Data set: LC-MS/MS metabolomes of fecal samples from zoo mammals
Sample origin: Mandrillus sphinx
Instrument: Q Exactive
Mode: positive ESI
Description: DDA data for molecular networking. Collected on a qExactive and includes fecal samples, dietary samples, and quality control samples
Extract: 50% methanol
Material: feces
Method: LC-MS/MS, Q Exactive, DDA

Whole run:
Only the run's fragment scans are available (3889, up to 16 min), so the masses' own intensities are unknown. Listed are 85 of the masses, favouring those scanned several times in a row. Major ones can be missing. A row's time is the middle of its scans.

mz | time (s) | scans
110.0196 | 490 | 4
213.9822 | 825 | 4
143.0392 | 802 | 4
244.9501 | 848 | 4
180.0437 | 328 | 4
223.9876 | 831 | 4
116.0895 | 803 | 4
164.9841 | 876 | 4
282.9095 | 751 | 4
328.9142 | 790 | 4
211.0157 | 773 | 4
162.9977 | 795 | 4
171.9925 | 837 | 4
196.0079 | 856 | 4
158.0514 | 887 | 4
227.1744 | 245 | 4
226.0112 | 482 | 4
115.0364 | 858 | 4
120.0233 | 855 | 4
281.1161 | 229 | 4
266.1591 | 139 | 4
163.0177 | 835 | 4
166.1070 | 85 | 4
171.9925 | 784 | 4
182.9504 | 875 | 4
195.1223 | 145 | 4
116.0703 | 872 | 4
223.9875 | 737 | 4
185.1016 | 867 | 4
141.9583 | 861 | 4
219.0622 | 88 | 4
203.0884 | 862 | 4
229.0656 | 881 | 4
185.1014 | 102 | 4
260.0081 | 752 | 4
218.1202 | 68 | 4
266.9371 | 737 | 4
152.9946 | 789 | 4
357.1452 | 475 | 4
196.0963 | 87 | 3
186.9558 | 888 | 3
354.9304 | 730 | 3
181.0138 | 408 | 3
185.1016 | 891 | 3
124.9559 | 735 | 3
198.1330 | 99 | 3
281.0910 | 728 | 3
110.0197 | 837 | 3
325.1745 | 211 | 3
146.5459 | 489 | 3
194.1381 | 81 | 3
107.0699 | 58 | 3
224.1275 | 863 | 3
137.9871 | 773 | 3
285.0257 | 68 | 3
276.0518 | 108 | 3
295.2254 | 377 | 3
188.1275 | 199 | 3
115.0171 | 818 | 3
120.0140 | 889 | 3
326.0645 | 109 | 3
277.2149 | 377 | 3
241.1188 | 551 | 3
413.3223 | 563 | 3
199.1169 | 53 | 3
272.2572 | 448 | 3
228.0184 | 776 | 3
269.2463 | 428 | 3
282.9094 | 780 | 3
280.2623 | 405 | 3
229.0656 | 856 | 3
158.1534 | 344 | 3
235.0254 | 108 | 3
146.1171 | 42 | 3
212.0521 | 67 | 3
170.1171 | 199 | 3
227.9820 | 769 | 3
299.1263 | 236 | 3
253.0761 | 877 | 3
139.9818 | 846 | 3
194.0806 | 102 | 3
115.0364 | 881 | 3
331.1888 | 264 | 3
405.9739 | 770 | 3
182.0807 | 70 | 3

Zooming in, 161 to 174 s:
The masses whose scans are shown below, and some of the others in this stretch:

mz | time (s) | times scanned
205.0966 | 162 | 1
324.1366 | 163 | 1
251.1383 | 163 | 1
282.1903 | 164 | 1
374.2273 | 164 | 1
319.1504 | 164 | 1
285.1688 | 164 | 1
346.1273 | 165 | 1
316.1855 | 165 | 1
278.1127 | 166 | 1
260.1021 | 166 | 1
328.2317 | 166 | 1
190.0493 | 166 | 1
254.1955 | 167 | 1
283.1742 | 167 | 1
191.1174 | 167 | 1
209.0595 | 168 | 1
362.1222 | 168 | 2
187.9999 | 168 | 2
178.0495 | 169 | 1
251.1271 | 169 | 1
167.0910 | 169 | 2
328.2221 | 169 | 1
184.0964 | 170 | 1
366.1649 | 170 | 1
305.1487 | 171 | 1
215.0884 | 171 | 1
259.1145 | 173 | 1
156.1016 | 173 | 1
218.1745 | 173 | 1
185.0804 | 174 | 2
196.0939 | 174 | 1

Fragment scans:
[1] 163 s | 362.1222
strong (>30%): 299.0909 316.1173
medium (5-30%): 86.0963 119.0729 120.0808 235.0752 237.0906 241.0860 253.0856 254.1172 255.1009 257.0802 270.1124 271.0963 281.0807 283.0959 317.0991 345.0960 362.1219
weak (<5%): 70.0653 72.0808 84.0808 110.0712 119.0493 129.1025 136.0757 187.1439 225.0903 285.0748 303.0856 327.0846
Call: Composition C18H20NO7+; not identified further. Estimated probability 0.99.
Peak formulas, by exact mass: 72.0808 C4H10N+; 86.0963 C5H12N+; 119.0729 C8H9N+•; 120.0808 C8H10N+; 235.0752 C16H11O2+; 237.0906 C16H13O2+; 241.0860 C15H13O3+; 253.0856 C16H13O3+; 254.1172 C16H16NO2+; 255.1009 C16H15O3+; 257.0802 C15H13O4+; 270.1124 C16H16NO3+ loss of C2H4O4; 271.0963 C16H15O4+ loss of C2H5NO3; 281.0807 C17H13O4+; 283.0959 C17H15O4+ loss of CH5NO3; 299.0909 C17H15O5+ loss of CH5NO2; 303.0856 C16H15O6+ loss of C2H5NO; 316.1173 C17H18NO5+ loss of CH2O2; 345.0960 C18H17O7+ loss of NH3; 362.1219 C18H20NO7+ (precursor)

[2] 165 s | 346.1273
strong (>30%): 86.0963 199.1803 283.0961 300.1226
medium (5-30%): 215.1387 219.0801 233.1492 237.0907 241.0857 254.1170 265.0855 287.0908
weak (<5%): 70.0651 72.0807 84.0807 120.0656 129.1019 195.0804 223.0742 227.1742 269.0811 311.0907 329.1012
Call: Ion C18H20NO6+, likely [M+H]+ of C18H19NO6; structure open. Estimated probability 0.91. Likely class: Carboxylic acids and derivatives.
Peak formulas, by exact mass: 86.0963 C5H12N+; 219.0801 C16H11O+; 237.0907 C16H13O2+; 241.0857 C15H13O3+; 254.1170 C16H16NO2+ loss of C2H4O4; 265.0855 C17H13O3+; 283.0961 C17H15O4+ loss of CH5NO2; 287.0908 C16H15O5+ loss of C2H5NO; 300.1226 C17H18NO4+ loss of CH2O2

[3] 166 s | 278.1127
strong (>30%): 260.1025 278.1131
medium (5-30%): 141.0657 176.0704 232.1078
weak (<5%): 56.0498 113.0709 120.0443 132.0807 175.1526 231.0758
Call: Ion C13H16N3O4+, likely [M+H]+ of C13H15N3O4; structure open. Estimated probability 0.85.
Peak formulas, by exact mass: 120.0443 C7H6NO+; 132.0807 C9H10N+; 141.0657 C6H9N2O2+; 176.0704 C10H10NO2+; 232.1078 C12H14N3O2+ loss of CH2O2; 260.1025 C13H14N3O3+ loss of H2O; 278.1131 C13H16N3O4+ (precursor)

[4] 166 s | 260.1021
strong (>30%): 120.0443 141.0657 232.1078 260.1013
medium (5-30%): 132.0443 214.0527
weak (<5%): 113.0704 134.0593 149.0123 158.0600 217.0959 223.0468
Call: Appears at about the same time as scan 3, and the two masses fit one molecule, C13H15N3O4, as [M+H]+ there and [M+H-H2O]+ here. So this ion is probably C13H14N3O3+.
Peak formulas, by exact mass: 120.0443 C7H6NO+; 132.0443 C8H6NO+; 141.0657 C6H9N2O2+; 158.0600 C10H8NO+; 232.1078 C12H14N3O2+ loss of CO; 260.1013 C13H14N3O3+ (precursor)

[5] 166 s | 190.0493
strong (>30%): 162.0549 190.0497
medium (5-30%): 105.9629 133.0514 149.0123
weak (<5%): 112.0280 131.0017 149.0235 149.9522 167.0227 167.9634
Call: Ion C10H8NO3+, likely [M+H]+ of C10H7NO3; structure open. Estimated probability 0.97.
Peak formulas, by exact mass: 162.0549 C9H8NO2+ loss of CO; 190.0497 C10H8NO3+ (precursor)

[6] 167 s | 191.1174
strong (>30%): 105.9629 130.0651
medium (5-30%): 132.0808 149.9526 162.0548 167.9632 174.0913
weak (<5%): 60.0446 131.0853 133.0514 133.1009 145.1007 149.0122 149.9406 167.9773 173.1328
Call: Ion formula probably C11H15N2O+. The call may need more than this one scan. Estimated probability 0.84.
Peak formulas, by exact mass: 60.0446 C2H6NO+; 130.0651 C9H8N+ loss of C2H7NO; 132.0808 C9H10N+ loss of C2H5NO; 133.1009 C10H13+ loss of CH2N2O; 174.0913 C11H12NO+ loss of NH3
Candidates for C11H14N2O [M+H]+, with the chance of each: Tryptophanol, NC(CO)Cc1c[nH]c2ccccc12, p=0.43; other, p=0.57

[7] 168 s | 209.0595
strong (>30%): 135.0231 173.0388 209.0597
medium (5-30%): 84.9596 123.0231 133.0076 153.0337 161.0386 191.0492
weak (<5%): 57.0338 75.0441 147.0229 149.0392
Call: Ion formula probably C14H9O2+. A better scan would help confirm this. Estimated probability 0.58.

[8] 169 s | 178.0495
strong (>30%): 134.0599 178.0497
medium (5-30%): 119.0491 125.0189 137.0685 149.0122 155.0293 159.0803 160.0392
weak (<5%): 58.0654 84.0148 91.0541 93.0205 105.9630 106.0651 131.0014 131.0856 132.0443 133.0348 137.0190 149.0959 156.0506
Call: Losses from the precursor: CO2 to 134.0599. Formula candidates: C9H8NO3+ 0.87. The first would be C9H7NO3 as [M+H]+. Under C9H8NO3+: peaks explained: 160.0392 C9H6NO2+, 134.0599 C8H8NO+, 119.0491 C8H7O+, 106.0651 C7H8N+. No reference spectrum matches.

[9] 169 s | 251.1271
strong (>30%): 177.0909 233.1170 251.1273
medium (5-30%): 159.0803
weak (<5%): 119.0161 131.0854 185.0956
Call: Ion C14H19O4+, likely [M+H]+ of C14H18O4; structure open. Estimated probability 0.71.
Peak formulas, by exact mass: 131.0854 C10H11+; 159.0803 C11H11O+ loss of C3H8O3; 177.0909 C11H13O2+ loss of C3H6O2; 233.1170 C14H17O3+ loss of H2O; 251.1273 C14H19O4+ (precursor)

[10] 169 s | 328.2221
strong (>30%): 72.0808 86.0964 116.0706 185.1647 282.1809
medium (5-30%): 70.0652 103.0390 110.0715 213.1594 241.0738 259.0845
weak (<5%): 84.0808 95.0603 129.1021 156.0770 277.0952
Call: Ion C16H30N3O4+, likely [M+H]+ of C16H29N3O4; structure open. Estimated probability 0.97. Likely class: Carboxylic acids and derivatives.
Peak formulas, by exact mass: 70.0652 C4H8N+; 72.0808 C4H10N+; 86.0964 C5H12N+; 103.0390 C4H7O3+; 110.0715 C5H8N3+; 116.0706 C5H10NO2+; 185.1647 C10H21N2O+; 213.1594 C11H21N2O2+; 282.1809 C14H24N3O3+ loss of C2H6O
Candidates for C16H29N3O4 [M+H]+, with the chance of each: Ile-Val-Pro, CCC(C)C(N)C(=O)NC(C(=O)N1CCCC1C(=O)O)C(C)C, p=0.10; Val-Ile-Pro, CCC(C)C(NC(=O)C(N)C(C)C)C(=O)N1CCCC1C(=O)O, p=0.08; Leu-Val-Pro, CC(C)CC(N)C(=O)NC(C(=O)N1CCCC1C(=O)O)C(C)C, p=0.06; Val-Leu-Pro, CC(C)CC(NC(=O)C(N)C(C)C)C(=O)N1CCCC1C(=O)O, p=0.04; other, p=0.72

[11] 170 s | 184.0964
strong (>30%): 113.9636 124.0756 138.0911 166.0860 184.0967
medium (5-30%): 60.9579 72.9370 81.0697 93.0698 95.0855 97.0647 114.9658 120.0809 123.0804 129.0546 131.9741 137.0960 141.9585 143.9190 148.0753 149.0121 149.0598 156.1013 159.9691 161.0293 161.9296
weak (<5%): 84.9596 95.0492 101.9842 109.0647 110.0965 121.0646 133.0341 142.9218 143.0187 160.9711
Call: Ion C9H14NO3+, likely [M+H]+ of C9H13NO3; structure open. Estimated probability 0.86.
Peak formulas, by exact mass: 81.0697 C6H9+; 93.0698 C7H9+ loss of C2H5NO3; 95.0855 C7H11+ loss of C2H3NO3; 97.0647 C6H9O+ loss of C3H5NO2; 110.0965 C7H12N+ loss of C2H2O3; 120.0809 C8H10N+ loss of CH2O2 + H2O; 121.0646 C8H9O+ loss of CH5NO2; 123.0804 C8H11O+ loss of CH3NO2; 124.0756 C7H10NO+ loss of C2H4O2; 129.0546 C6H9O3+ loss of C3H5N; 138.0911 C8H12NO+ loss of CH2O2; 148.0753 C9H10NO+ loss of 2 H2O; 149.0598 C9H9O2+ loss of H2O + NH3; 156.1013 C8H14NO2+ loss of CO; 166.0860 C9H12NO2+ loss of H2O; 184.0967 C9H14NO3+ (precursor)

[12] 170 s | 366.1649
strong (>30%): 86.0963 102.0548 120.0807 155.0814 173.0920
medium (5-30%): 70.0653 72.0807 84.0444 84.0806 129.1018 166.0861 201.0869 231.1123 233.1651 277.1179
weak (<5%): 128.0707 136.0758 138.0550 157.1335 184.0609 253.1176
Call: [M+H]+ of C17H23N3O6; a weak lead is Glu-Ala-Phe, CC(NC(=O)C(N)CCC(=O)O)C(=O)NC(Cc1ccccc1)C(=O)O or something close to it. Estimated probability 0.52.
Peak formulas, by exact mass: 70.0653 C4H8N+; 72.0807 C4H10N+; 84.0444 C4H6NO+; 84.0806 C5H10N+; 86.0963 C5H12N+; 102.0548 C4H8NO2+; 120.0807 C8H10N+; 129.1018 C6H13N2O+; 155.0814 C7H11N2O2+; 166.0861 C9H12NO2+; 173.0920 C7H13N2O3+; 201.0869 C8H13N2O4+; 231.1123 C13H15N2O2+; 233.1651 C14H21N2O+; 277.1179 C14H17N2O4+ loss of C3H7NO2
Candidates for C17H23N3O6 [M+H]+, with the chance of each: Glu-Ala-Phe, CC(NC(=O)C(N)CCC(=O)O)C(=O)NC(Cc1ccccc1)C(=O)O, p=0.42; other, p=0.58

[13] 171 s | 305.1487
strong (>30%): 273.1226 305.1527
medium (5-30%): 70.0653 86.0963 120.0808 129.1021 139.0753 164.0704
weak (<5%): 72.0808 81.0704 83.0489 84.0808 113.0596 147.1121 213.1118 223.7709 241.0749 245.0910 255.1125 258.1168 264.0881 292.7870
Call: Losses from the precursor: CH4O to 273.1226. By mass alone: 147.1121 C6H15N2O2+, 129.1021 C6H13N2O+, 120.0808 C8H10N+, 113.0596 C6H9O2+, 86.0963 C5H12N+, 84.0808 C5H10N+, 83.0489 C5H7O+, 72.0808 C4H10N+, 70.0653 C4H8N+. Possible markers: 120.0808 (phenylalanine immonium), 86.0963 (leucine or isoleucine immonium), 70.0653 (proline immonium). Formula candidates: C16H21N2O4+ 0.41. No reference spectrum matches.

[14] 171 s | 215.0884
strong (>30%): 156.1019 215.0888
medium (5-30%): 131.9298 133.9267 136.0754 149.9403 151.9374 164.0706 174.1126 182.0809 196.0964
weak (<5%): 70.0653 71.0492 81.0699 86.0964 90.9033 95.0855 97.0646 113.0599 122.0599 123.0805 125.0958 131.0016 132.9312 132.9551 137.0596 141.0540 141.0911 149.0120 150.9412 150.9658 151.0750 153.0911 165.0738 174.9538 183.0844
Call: By mass alone: 136.0754 C8H10NO+, 122.0599 C7H8NO+. Possible markers: 136.0754 (tyrosine immonium). No formula scored well. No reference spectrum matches.

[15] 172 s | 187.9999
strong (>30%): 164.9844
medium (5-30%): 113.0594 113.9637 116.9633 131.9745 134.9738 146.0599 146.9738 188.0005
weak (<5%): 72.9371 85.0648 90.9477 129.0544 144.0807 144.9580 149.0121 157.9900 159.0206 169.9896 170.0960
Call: Reads as iron adduct ion (FeC5H10NO3+). Estimated probability 0.90.

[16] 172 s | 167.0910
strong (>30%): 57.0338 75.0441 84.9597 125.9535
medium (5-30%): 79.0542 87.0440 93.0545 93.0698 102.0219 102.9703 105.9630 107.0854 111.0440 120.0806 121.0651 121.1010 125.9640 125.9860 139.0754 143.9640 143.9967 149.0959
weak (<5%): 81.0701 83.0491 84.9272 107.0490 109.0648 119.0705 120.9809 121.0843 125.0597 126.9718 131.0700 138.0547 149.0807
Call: By mass alone: 93.0545 C3H9O3+, 75.0441 C3H7O2+. No formula scored well. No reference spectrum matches.

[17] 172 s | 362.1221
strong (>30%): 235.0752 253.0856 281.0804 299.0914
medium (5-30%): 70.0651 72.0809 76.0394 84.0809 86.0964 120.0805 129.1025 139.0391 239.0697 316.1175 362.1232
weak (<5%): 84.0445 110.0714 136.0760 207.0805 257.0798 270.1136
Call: Composition C18H20NO7+; not identified further. Estimated probability 1.00.
Peak formulas, by exact mass: 70.0651 C4H8N+; 72.0809 C4H10N+; 76.0394 C2H6NO2+; 84.0809 C5H10N+; 86.0964 C5H12N+; 120.0805 C8H10N+; 139.0391 C7H7O3+; 235.0752 C16H11O2+; 239.0697 C15H11O3+; 253.0856 C16H13O3+; 281.0804 C17H13O4+; 299.0914 C17H15O5+ loss of CH5NO2; 316.1175 C17H18NO5+ loss of CH2O2; 362.1232 C18H20NO7+ (precursor)

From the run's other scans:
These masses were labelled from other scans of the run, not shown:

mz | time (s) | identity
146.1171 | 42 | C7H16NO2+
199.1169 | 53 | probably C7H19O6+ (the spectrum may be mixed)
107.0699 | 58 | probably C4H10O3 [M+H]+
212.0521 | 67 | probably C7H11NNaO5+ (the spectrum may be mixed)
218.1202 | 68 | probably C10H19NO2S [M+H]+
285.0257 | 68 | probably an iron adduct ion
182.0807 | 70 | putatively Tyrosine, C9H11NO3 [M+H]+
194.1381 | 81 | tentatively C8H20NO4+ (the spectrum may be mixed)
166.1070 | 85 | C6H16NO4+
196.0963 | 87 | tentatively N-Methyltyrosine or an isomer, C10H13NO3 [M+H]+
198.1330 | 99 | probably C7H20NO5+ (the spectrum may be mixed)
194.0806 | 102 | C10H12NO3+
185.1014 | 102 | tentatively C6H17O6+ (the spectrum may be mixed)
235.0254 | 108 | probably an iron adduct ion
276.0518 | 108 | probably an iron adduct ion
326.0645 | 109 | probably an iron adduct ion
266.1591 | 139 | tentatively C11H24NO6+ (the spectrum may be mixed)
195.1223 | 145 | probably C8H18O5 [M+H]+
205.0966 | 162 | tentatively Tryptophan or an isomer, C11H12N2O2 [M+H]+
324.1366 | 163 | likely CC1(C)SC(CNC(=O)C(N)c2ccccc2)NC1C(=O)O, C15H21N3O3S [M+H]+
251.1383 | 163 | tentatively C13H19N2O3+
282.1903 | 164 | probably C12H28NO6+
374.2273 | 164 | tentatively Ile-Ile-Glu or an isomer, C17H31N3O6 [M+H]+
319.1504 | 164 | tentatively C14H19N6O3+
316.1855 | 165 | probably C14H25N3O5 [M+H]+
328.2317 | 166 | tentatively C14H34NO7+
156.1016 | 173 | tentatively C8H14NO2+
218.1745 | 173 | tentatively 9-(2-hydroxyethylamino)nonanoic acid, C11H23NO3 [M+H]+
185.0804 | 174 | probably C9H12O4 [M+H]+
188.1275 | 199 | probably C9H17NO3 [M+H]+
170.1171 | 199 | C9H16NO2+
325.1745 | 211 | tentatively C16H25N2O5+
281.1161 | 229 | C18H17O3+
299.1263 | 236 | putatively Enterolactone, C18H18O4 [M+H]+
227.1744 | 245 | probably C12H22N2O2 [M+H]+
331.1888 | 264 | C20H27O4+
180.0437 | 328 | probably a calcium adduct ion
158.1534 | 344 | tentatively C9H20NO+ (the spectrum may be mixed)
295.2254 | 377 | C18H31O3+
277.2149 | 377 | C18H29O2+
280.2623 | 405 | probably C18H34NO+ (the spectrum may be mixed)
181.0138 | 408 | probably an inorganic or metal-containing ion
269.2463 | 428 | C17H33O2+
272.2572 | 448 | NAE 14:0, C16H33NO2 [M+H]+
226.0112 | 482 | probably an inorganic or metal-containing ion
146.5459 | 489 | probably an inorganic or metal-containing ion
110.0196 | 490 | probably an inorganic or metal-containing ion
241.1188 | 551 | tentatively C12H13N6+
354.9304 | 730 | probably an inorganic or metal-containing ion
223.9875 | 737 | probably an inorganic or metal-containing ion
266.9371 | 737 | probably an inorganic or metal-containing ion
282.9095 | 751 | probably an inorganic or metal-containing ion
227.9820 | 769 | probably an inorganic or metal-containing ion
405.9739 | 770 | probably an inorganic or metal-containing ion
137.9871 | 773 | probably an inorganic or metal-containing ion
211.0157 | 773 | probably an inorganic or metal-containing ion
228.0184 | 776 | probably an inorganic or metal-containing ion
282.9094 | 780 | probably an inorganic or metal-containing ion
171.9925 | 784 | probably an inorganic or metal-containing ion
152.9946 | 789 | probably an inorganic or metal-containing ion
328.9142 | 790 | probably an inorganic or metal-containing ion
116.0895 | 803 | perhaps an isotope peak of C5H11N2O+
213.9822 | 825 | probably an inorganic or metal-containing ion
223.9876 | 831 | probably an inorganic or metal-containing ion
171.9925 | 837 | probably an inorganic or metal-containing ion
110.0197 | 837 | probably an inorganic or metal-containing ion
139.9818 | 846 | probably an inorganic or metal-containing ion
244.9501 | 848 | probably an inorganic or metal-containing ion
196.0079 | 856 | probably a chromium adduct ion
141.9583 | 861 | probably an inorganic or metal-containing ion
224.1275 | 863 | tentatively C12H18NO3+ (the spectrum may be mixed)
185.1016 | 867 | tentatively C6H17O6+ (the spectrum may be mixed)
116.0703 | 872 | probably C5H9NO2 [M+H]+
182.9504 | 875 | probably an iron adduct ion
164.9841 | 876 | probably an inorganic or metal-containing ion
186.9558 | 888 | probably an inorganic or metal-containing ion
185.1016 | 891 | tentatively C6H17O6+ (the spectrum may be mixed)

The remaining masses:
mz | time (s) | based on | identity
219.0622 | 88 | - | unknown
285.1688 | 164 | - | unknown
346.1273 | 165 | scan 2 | probably C18H19NO6 [M+H]+
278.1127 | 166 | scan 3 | probably C13H15N3O4 [M+H]+
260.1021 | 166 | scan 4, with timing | probably [M+H-H2O]+ of the molecule that gives 278.1127 (C13H15N3O4)
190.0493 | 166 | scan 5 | probably C10H7NO3 [M+H]+
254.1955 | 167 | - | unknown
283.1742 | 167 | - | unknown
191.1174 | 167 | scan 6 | tentatively C11H15N2O+
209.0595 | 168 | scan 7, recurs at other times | tentatively C14H9O2+ (perhaps background, or a peak's tail)
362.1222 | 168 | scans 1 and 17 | C18H20NO7+
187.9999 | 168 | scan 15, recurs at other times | probably an iron adduct ion (perhaps background, or a peak's tail)
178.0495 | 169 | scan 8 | unknown
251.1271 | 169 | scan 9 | probably C14H18O4 [M+H]+
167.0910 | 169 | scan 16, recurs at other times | unknown (perhaps background, or a peak's tail)
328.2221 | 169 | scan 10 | probably C16H29N3O4 [M+H]+
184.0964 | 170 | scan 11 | probably C9H13NO3 [M+H]+
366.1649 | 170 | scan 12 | tentatively Glu-Ala-Phe or an isomer, C17H23N3O6 [M+H]+
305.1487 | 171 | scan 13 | unknown
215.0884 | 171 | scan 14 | unknown
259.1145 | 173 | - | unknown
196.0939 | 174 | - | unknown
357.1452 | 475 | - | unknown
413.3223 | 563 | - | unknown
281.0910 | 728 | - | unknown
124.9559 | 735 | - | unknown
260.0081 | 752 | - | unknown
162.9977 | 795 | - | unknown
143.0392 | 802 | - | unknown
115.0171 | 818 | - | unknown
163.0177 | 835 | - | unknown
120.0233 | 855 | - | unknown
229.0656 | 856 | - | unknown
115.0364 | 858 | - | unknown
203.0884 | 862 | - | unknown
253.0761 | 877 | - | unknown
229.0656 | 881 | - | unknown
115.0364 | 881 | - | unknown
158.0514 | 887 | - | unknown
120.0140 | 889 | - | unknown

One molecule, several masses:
- At 166 s, 2 masses probably come from one molecule, C13H15N3O4: 278.1127 [M+H]+ and 260.1021 [M+H-H2O]+.